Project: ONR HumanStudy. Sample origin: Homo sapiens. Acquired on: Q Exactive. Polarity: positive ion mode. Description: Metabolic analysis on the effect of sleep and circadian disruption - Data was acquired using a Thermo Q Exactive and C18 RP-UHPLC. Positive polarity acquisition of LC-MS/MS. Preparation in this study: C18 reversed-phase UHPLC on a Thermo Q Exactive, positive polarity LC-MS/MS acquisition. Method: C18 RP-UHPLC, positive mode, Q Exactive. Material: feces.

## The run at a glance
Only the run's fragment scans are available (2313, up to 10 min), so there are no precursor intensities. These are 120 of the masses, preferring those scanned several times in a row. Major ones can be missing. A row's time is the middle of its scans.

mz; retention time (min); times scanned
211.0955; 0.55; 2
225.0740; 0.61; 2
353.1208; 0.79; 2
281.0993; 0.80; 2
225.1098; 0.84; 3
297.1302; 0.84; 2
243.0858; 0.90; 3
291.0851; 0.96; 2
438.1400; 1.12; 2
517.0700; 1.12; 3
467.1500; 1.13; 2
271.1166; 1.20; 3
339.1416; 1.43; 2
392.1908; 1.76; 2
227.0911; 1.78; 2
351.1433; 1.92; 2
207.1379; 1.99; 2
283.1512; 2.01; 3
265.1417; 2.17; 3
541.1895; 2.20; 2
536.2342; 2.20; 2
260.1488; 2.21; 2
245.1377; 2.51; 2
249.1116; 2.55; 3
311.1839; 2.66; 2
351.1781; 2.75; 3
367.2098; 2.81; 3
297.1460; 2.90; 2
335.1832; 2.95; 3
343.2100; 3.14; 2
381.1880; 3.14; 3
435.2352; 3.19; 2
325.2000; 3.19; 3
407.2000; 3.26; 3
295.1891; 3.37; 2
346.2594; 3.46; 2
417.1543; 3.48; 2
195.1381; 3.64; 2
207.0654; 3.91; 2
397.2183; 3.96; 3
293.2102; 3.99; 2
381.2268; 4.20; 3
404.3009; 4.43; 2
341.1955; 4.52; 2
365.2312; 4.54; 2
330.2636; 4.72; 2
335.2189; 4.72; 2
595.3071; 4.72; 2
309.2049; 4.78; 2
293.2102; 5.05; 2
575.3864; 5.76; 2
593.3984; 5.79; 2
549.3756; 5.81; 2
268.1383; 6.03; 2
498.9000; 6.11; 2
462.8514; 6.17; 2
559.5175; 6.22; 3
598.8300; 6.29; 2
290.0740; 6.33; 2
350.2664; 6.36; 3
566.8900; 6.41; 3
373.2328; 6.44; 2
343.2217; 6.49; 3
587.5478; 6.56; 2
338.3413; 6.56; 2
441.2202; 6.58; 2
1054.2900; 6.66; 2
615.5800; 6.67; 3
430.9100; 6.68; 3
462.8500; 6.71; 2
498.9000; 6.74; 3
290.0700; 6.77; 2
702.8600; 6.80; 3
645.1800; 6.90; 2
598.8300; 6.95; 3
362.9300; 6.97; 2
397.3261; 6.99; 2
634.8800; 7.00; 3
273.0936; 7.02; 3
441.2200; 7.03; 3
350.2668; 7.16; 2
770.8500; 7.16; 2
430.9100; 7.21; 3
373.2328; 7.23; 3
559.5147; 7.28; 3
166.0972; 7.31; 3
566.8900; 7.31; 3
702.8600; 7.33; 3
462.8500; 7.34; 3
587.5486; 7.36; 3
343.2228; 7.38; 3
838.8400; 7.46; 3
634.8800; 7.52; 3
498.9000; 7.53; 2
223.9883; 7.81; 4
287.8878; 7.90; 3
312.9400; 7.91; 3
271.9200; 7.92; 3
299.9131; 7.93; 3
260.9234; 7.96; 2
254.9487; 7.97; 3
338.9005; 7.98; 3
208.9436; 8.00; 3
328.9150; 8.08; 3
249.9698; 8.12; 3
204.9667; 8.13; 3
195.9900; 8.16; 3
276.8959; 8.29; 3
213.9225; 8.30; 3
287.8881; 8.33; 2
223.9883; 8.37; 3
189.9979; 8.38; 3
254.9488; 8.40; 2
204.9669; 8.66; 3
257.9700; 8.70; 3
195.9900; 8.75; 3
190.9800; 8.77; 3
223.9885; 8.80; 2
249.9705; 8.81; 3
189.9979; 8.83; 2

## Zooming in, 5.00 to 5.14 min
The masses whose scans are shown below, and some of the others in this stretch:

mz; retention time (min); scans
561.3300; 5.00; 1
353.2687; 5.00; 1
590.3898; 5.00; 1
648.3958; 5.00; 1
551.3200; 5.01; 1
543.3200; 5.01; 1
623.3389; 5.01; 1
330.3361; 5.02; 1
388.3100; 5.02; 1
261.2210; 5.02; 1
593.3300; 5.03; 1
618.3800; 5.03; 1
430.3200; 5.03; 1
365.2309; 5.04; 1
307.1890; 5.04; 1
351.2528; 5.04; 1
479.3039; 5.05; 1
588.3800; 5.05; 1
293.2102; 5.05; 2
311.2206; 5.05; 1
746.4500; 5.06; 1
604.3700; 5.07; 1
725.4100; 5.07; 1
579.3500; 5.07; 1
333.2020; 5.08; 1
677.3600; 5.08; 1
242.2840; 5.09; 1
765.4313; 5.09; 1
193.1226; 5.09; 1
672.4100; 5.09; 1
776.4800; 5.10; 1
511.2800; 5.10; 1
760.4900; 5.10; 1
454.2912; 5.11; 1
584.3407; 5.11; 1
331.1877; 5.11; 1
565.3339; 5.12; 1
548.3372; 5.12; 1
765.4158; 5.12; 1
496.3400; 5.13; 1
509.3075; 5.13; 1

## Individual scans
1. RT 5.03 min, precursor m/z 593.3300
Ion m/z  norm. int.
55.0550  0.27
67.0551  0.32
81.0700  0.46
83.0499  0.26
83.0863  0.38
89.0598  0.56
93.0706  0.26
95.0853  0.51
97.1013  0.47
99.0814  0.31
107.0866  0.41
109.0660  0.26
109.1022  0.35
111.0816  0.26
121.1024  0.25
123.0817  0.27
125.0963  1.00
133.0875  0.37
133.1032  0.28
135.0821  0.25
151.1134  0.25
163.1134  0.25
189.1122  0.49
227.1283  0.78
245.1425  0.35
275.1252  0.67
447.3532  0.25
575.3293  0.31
Likely formula C30H50O10 ([M+Na]+, ion C30H50NaO10+). This ion alone may not settle the call.
Peaks: 55.0550: C4H7+ | 67.0551: C5H7+ | 81.0700: C6H9+ | 83.0499: C5H7O+ | 83.0863: C6H11+ | 89.0598: C4H9O2+ | 93.0706: C7H9+ | 95.0853: C7H11+ | 97.1013: C7H13+ | 99.0814: C6H11O+ | 107.0866: C8H11+ | 109.0660: C7H9O+ | 109.1022: C8H13+ | 111.0816: C7H11O+ | 121.1024: C9H13+ | 189.1122: C9H17O4+ | 227.1283: C12H19O4+ | 275.1252: C14H20NaO4+

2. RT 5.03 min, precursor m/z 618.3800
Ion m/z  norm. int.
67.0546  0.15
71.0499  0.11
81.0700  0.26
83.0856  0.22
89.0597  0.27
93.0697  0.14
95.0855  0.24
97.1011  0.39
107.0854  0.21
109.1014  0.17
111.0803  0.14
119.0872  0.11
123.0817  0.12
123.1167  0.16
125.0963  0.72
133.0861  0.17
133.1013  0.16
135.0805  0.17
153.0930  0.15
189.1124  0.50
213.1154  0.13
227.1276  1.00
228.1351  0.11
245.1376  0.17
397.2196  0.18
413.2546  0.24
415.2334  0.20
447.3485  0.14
Ion formula probably C31H56NO11+.
Peaks: 67.0546: C5H7+ | 71.0499: C4H7O+ | 81.0700: C6H9+ | 83.0856: C6H11+ | 89.0597: C4H9O2+ | 93.0697: C7H9+ | 95.0855: C7H11+ | 97.1011: C7H13+ | 107.0854: C8H11+ | 109.1014: C8H13+ | 111.0803: C7H11O+ | 123.1167: C9H15+ | 133.0861: C6H13O3+ | 133.1013: C10H13+ | 135.0805: C9H11O+ | 189.1124: C9H17O4+ | 227.1276: C12H19O4+ | 245.1376: C12H21O5+ | 397.2196: C21H33O7+ | 413.2546: C22H37O7+ | 415.2334: C21H35O8+ | 447.3485: C28H47O4+ (C3H9NO7 lost)

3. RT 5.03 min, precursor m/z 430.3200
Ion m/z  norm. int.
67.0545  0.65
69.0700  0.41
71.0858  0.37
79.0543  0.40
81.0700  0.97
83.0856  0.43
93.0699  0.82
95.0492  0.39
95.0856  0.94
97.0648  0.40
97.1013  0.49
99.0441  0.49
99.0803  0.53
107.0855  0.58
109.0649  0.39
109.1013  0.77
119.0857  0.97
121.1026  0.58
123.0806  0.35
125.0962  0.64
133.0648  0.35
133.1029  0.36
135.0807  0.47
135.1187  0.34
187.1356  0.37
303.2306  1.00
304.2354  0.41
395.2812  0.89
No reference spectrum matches. No confident formula. Losses from the precursor: H2O + NH3 to 395.2812. By mass alone: 119.0857 C9H11+, 109.1013 C8H13+, 107.0855 C8H11+, 97.1013 C7H13+, 95.0856 C7H11+, 93.0699 C7H9+, 83.0856 C6H11+, 81.0700 C6H9+, 79.0543 C6H7+, 71.0858 C5H11+, 69.0700 C5H9+, 67.0545 C5H7+.

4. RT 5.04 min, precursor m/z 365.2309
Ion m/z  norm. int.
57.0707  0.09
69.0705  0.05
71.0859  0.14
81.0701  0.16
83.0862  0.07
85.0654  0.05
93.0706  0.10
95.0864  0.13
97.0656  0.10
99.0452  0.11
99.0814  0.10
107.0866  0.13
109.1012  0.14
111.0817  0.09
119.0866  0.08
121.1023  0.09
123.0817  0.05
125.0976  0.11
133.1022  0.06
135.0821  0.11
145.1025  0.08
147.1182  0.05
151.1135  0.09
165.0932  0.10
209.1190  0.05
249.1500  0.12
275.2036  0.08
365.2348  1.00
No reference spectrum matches. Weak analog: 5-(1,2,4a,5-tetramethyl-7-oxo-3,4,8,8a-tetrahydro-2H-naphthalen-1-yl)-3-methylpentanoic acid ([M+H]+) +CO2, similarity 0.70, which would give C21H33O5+. No confident formula. By mass alone: 133.1022 C10H13+, 121.1023 C9H13+, 119.0866 C9H11+, 111.0817 C7H11O+, 109.1012 C8H13+, 107.0866 C8H11+, 99.0814 C6H11O+, 99.0452 C5H7O2+, 97.0656 C6H9O+, 95.0864 C7H11+, 93.0706 C7H9+, 83.0862 C6H11+, 81.0701 C6H9+, 71.0859 C5H11+, 69.0705 C5H9+, 57.0707 C4H9+.

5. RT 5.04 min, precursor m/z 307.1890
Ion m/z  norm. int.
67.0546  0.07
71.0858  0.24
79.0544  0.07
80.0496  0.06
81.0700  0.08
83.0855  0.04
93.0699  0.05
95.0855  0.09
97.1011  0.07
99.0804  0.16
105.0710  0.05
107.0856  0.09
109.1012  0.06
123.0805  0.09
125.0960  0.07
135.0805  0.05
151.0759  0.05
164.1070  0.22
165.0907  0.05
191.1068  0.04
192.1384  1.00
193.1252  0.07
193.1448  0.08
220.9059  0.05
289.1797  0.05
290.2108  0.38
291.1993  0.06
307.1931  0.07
Ion formula probably C18H27O4+. This scan alone may not settle the call. Much of the strong signal is not assigned to this ion.

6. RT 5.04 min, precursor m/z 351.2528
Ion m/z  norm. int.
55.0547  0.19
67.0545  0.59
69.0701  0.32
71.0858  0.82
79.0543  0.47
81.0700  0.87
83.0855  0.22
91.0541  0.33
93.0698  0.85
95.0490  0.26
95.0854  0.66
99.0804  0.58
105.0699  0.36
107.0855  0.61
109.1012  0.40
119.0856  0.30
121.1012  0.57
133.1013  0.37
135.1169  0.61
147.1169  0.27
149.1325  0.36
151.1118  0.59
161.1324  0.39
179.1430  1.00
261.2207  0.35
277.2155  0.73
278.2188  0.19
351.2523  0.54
The ion is C21H35O4+.
Peaks: 55.0547: C4H7+ | 67.0545: C5H7+ | 69.0701: C5H9+ | 71.0858: C5H11+ | 79.0543: C6H7+ | 81.0700: C6H9+ | 83.0855: C6H11+ | 91.0541: C7H7+ | 93.0698: C7H9+ | 95.0490: C6H7O+ | 95.0854: C7H11+ | 99.0804: C6H11O+ | 105.0699: C8H9+ | 107.0855: C8H11+ | 109.1012: C8H13+ | 119.0856: C9H11+ | 121.1012: C9H13+ | 133.1013: C10H13+ | 135.1169: C10H15+ | 147.1169: C11H15+ | 149.1325: C11H17+ | 151.1118: C10H15O+ | 161.1324: C12H17+ (C9H18O4 lost) | 179.1430: C12H19O+ (C9H16O3 lost) | 261.2207: C18H29O+ (C3H6O3 lost) | 277.2155: C18H29O2+ (C3H6O2 lost) | 351.2523: C21H35O4+ precursor

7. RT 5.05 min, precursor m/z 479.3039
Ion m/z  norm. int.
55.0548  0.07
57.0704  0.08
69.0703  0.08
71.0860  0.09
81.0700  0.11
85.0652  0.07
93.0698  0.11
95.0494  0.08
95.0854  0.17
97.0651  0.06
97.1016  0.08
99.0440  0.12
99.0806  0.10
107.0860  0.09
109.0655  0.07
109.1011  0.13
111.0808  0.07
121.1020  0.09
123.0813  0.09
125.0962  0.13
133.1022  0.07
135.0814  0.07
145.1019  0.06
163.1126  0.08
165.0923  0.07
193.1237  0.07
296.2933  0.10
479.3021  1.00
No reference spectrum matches. Formula candidates: C24H47O7S+, score 0.24. By mass alone: 165.0923 C10H13O2+, 163.1126 C11H15O+, 145.1019 C11H13+, 135.0814 C9H11O+, 133.1022 C10H13+, 121.1020 C9H13+, 109.1011 C8H13+, 109.0655 C7H9O+, 107.0860 C8H11+, 97.1016 C7H13+, 95.0854 C7H11+, 93.0698 C7H9+, 81.0700 C6H9+, 71.0860 C5H11+, 69.0703 C5H9+, 57.0704 C4H9+, 55.0548 C4H7+.

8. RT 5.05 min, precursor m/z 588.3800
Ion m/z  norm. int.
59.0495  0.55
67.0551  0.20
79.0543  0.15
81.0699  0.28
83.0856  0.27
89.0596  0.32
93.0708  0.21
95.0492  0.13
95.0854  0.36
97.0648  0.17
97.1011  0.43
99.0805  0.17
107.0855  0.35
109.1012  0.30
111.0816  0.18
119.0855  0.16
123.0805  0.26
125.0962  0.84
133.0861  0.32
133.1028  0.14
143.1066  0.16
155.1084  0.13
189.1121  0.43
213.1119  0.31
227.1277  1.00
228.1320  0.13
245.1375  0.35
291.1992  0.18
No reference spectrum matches. No confident formula. By mass alone: 119.0855 C9H11+, 111.0816 C7H11O+, 109.1012 C8H13+, 107.0855 C8H11+, 97.1011 C7H13+, 95.0854 C7H11+, 93.0708 C7H9+, 89.0596 C4H9O2+, 83.0856 C6H11+, 81.0699 C6H9+, 79.0543 C6H7+, 67.0551 C5H7+, 59.0495 C3H7O+. Commonly read as 89.0596 (polyethylene glycol unit), though other structures fit.

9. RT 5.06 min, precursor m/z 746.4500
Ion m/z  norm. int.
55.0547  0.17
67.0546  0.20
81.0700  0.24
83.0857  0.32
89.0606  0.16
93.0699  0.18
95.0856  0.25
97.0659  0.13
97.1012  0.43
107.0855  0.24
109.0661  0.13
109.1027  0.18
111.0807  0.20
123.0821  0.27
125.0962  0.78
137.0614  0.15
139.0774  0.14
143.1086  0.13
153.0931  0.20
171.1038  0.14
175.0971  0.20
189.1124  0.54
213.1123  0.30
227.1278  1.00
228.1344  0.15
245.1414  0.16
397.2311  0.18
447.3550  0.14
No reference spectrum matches. No confident formula. By mass alone: 109.0661 C7H9O+, 107.0855 C8H11+, 97.1012 C7H13+, 97.0659 C6H9O+, 95.0856 C7H11+, 93.0699 C7H9+, 89.0606 C4H9O2+, 83.0857 C6H11+, 81.0700 C6H9+, 67.0546 C5H7+, 55.0547 C4H7+. Commonly read as 89.0606 (polyethylene glycol unit), though other structures fit.

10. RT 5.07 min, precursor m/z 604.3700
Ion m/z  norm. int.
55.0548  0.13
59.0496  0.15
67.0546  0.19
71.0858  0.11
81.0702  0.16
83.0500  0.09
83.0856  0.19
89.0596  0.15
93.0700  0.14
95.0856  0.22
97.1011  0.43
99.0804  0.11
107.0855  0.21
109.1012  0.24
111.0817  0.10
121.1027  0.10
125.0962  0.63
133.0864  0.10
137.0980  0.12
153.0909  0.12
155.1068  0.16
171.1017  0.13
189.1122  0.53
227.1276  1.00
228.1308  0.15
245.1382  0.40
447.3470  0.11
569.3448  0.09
Ion formula probably C30H54NO11+.
Peaks: 55.0548: C4H7+ | 59.0496: C3H7O+ | 67.0546: C5H7+ | 71.0858: C5H11+ | 81.0702: C6H9+ | 83.0500: C5H7O+ | 83.0856: C6H11+ | 89.0596: C4H9O2+ | 93.0700: C7H9+ | 95.0856: C7H11+ | 97.1011: C7H13+ | 99.0804: C6H11O+ | 107.0855: C8H11+ | 109.1012: C8H13+ | 111.0817: C7H11O+ | 133.0864: C6H13O3+ | 153.0909: C9H13O2+ | 155.1068: C9H15O2+ | 171.1017: C9H15O3+ | 189.1122: C9H17O4+ | 227.1276: C12H19O4+ | 245.1382: C12H21O5+ | 447.3470: C28H47O4+ (C2H7NO7 lost)

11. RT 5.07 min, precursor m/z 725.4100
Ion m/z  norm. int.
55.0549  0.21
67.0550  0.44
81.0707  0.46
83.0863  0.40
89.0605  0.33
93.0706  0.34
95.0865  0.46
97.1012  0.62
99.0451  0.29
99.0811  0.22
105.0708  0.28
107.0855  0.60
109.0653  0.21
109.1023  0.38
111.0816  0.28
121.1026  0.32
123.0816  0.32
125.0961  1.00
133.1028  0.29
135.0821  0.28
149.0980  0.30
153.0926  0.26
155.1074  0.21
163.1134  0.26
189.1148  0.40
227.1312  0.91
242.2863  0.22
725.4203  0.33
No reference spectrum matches. No confident formula. By mass alone: 155.1074 C9H15O2+, 111.0816 C7H11O+, 109.1023 C8H13+, 107.0855 C8H11+, 105.0708 C8H9+, 99.0451 C5H7O2+, 97.1012 C7H13+, 95.0865 C7H11+, 93.0706 C7H9+, 89.0605 C4H9O2+, 83.0863 C6H11+, 81.0707 C6H9+, 67.0550 C5H7+, 55.0549 C4H7+. Commonly read as 89.0605 (polyethylene glycol unit), though other structures fit.

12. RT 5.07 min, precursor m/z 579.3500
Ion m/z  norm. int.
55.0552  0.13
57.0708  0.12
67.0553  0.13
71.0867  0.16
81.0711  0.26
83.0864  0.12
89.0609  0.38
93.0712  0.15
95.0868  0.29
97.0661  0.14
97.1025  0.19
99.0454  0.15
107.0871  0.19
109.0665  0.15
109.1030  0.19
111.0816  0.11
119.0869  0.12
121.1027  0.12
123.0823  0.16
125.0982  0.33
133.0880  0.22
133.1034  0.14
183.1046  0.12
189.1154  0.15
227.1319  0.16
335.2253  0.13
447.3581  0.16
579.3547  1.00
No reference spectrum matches. No confident formula. By mass alone: 111.0816 C7H11O+, 95.0868 C7H11+, 89.0609 C4H9O2+, 83.0864 C6H11+, 81.0711 C6H9+, 71.0867 C5H11+, 67.0553 C5H7+, 57.0708 C4H9+, 55.0552 C4H7+. Commonly read as 89.0609 (polyethylene glycol unit), though other structures fit.

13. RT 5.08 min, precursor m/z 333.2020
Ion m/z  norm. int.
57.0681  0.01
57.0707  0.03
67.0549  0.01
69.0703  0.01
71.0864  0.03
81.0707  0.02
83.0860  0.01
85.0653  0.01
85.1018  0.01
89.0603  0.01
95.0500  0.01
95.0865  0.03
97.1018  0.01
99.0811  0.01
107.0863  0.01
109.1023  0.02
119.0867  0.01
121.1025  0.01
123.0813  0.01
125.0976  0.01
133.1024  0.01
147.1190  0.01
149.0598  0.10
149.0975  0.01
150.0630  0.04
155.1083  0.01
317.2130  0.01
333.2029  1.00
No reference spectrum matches. Formula candidates: C15H29N2O6+, score 0.42. By mass alone: 133.1024 C10H13+, 119.0867 C9H11+, 109.1023 C8H13+, 107.0863 C8H11+, 99.0811 C6H11O+, 97.1018 C7H13+, 95.0865 C7H11+, 95.0500 C6H7O+, 89.0603 C4H9O2+, 85.1018 C6H13+, 83.0860 C6H11+, 81.0707 C6H9+, 71.0864 C5H11+, 69.0703 C5H9+, 67.0549 C5H7+, 57.0707 C4H9+.

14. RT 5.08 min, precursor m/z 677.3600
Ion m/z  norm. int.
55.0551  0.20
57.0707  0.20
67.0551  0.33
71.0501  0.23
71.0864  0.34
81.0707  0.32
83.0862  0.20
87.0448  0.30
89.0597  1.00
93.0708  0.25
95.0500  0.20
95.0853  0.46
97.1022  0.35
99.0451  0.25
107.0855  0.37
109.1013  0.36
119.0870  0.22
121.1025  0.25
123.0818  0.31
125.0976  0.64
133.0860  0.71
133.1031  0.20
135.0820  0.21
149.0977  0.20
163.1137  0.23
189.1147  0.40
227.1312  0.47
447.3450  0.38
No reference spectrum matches. No confident formula. By mass alone: 121.1025 C9H13+, 109.1013 C8H13+, 107.0855 C8H11+, 99.0451 C5H7O2+, 97.1022 C7H13+, 95.0853 C7H11+, 95.0500 C6H7O+, 93.0708 C7H9+, 89.0597 C4H9O2+, 87.0448 C4H7O2+, 83.0862 C6H11+, 81.0707 C6H9+, 71.0864 C5H11+, 71.0501 C4H7O+, 67.0551 C5H7+, 57.0707 C4H9+, 55.0551 C4H7+. Commonly read as 89.0597 (polyethylene glycol unit), though other structures fit.

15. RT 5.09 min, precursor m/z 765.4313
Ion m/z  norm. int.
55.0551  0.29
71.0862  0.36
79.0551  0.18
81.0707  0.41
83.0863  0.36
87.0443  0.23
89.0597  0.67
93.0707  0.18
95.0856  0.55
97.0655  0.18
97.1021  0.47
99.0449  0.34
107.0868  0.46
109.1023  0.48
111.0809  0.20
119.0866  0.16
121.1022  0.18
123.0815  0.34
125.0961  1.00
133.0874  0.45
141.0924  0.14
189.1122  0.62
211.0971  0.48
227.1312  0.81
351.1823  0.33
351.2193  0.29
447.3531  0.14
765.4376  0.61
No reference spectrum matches. No confident formula. By mass alone: 121.1022 C9H13+, 119.0866 C9H11+, 109.1023 C8H13+, 99.0449 C5H7O2+, 97.1021 C7H13+, 97.0655 C6H9O+, 95.0856 C7H11+, 93.0707 C7H9+, 89.0597 C4H9O2+, 87.0443 C4H7O2+, 83.0863 C6H11+, 81.0707 C6H9+, 79.0551 C6H7+, 71.0862 C5H11+, 55.0551 C4H7+. Commonly read as 89.0597 (polyethylene glycol unit), though other structures fit.

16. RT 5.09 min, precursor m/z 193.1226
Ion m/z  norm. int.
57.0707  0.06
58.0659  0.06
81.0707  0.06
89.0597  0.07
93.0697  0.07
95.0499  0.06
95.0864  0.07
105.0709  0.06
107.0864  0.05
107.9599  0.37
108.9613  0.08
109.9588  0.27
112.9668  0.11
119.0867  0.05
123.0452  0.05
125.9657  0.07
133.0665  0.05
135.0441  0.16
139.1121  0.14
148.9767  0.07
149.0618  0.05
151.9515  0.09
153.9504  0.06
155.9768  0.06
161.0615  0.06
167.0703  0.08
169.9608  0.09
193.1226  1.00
Ion formula probably C12H17O2+.

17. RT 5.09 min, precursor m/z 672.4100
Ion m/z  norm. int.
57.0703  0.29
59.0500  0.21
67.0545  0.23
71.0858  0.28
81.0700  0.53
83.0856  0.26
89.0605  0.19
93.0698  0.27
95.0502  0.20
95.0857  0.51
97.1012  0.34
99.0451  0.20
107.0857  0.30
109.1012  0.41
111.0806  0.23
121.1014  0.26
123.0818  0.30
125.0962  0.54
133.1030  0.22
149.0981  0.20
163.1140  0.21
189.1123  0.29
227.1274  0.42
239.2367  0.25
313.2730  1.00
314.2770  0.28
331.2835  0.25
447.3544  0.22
Ion formula probably C31H62NO14+. This scan alone may not settle the call.
Peaks: 57.0703: C4H9+ | 59.0500: C3H7O+ | 67.0545: C5H7+ | 71.0858: C5H11+ | 81.0700: C6H9+ | 83.0856: C6H11+ | 89.0605: C4H9O2+ | 93.0698: C7H9+ | 95.0502: C6H7O+ | 95.0857: C7H11+ | 97.1012: C7H13+ | 99.0451: C5H7O2+ | 107.0857: C8H11+ | 109.1012: C8H13+ | 111.0806: C7H11O+ | 121.1014: C9H13+ | 189.1123: C9H17O4+ | 227.1274: C12H19O4+ | 239.2367: C16H31O+ | 313.2730: C19H37O3+ | 331.2835: C19H39O4+

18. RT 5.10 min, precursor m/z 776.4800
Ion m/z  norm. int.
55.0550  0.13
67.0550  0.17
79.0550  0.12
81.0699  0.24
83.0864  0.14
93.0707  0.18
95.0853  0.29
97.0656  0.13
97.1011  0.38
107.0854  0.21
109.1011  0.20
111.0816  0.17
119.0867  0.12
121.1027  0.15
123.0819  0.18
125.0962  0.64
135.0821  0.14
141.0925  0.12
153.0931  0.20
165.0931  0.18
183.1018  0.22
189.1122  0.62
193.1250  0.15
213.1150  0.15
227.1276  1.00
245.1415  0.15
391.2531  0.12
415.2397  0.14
Ion formula probably C39H70NO14+. This scan alone may not settle the call.
Peaks: 55.0550: C4H7+ | 67.0550: C5H7+ | 79.0550: C6H7+ | 81.0699: C6H9+ | 83.0864: C6H11+ | 93.0707: C7H9+ | 95.0853: C7H11+ | 97.0656: C6H9O+ | 97.1011: C7H13+ | 107.0854: C8H11+ | 109.1011: C8H13+ | 111.0816: C7H11O+ | 119.0867: C9H11+ | 183.1018: C10H15O3+ | 189.1122: C9H17O4+ | 227.1276: C12H19O4+ | 415.2397: C32H31+

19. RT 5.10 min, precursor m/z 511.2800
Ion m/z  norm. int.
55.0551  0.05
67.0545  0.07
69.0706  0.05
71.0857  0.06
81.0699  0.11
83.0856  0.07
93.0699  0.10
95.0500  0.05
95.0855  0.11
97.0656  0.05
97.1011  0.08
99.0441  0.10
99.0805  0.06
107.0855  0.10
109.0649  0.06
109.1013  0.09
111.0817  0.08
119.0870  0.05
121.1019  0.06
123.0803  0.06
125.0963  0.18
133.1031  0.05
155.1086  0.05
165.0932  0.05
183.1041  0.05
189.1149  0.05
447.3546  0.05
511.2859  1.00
Ion formula probably C27H44O7P+. This ion alone may not settle the call.
Peaks: 55.0551: C4H7+ | 67.0545: C5H7+ | 69.0706: C5H9+ | 71.0857: C5H11+ | 81.0699: C6H9+ | 83.0856: C6H11+ | 93.0699: C7H9+ | 95.0500: C6H7O+ | 95.0855: C7H11+ | 97.0656: C6H9O+ | 97.1011: C7H13+ | 99.0441: C5H7O2+ | 99.0805: C6H11O+ | 107.0855: C8H11+ | 109.0649: C7H9O+ | 109.1013: C8H13+ | 111.0817: C7H11O+ | 121.1019: C9H13+ | 511.2859: C27H44O7P+ precursor

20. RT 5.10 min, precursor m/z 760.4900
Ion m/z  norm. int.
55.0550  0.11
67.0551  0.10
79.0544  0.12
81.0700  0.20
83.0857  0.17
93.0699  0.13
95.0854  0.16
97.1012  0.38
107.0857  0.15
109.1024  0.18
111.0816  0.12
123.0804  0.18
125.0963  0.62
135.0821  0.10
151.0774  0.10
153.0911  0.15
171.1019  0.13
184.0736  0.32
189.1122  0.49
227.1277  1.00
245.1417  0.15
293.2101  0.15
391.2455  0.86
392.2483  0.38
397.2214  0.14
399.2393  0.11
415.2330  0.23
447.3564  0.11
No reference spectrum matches. No confident formula. By mass alone: 111.0816 C7H11O+, 109.1024 C8H13+, 107.0857 C8H11+, 97.1012 C7H13+, 95.0854 C7H11+, 93.0699 C7H9+, 83.0857 C6H11+, 81.0700 C6H9+, 79.0544 C6H7+, 67.0551 C5H7+, 55.0550 C4H7+.

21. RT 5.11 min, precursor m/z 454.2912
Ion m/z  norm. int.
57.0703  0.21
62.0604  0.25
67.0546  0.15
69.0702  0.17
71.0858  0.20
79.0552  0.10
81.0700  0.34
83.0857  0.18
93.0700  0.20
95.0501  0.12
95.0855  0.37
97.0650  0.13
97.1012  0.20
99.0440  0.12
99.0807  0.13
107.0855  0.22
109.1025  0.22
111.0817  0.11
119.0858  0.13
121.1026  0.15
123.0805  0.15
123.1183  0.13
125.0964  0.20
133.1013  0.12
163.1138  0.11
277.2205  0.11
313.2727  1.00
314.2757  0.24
lysophosphatidylethanolamine; LPE 16:0; C21H44NO7P; [M+H]+.
Peaks: 57.0703: C4H9+ | 62.0604: C2H8NO+ | 67.0546: C5H7+ | 69.0702: C5H9+ | 71.0858: C5H11+ | 79.0552: C6H7+ | 81.0700: C6H9+ | 83.0857: C6H11+ | 93.0700: C7H9+ | 95.0501: C6H7O+ | 95.0855: C7H11+ | 97.0650: C6H9O+ | 97.1012: C7H13+ | 99.0440: C5H7O2+ | 99.0807: C6H11O+ | 107.0855: C8H11+ | 111.0817: C7H11O+ | 119.0858: C9H11+ | 133.1013: C10H13+ | 313.2727: C19H37O3+ (C2H8NO4P lost)

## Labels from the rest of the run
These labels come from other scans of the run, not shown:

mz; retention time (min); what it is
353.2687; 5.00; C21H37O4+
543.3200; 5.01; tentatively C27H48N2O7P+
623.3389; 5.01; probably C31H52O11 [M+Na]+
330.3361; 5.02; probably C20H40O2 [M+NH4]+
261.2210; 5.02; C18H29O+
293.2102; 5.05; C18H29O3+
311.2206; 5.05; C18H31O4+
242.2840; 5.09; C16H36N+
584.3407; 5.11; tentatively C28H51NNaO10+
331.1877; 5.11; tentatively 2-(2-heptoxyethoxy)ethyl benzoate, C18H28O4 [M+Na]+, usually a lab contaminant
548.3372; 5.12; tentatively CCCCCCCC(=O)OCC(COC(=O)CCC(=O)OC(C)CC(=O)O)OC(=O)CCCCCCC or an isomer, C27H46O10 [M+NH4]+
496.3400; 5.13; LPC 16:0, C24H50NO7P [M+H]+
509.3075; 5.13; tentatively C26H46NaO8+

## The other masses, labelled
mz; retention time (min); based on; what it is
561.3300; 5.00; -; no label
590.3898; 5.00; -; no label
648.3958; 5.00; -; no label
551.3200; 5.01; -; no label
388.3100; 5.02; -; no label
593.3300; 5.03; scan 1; probably C30H50O10 [M+Na]+
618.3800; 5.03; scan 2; tentatively C31H56NO11+
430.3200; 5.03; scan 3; no label
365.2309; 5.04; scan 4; no label
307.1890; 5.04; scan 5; tentatively C18H27O4+ (the spectrum may be mixed)
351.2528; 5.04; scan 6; C21H35O4+
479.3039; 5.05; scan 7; no label
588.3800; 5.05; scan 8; no label
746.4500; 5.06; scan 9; no label
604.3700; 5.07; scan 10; tentatively C30H54NO11+
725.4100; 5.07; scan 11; no label
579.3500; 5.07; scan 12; no label
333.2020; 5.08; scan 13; no label
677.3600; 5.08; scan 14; no label
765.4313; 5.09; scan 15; no label
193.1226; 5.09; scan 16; tentatively C12H17O2+
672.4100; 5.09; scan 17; tentatively C31H62NO14+
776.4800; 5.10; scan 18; tentatively C39H70NO14+
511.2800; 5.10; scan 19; tentatively C27H44O7P+
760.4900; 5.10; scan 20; no label
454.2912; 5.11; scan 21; LPE 16:0, C21H44NO7P [M+H]+
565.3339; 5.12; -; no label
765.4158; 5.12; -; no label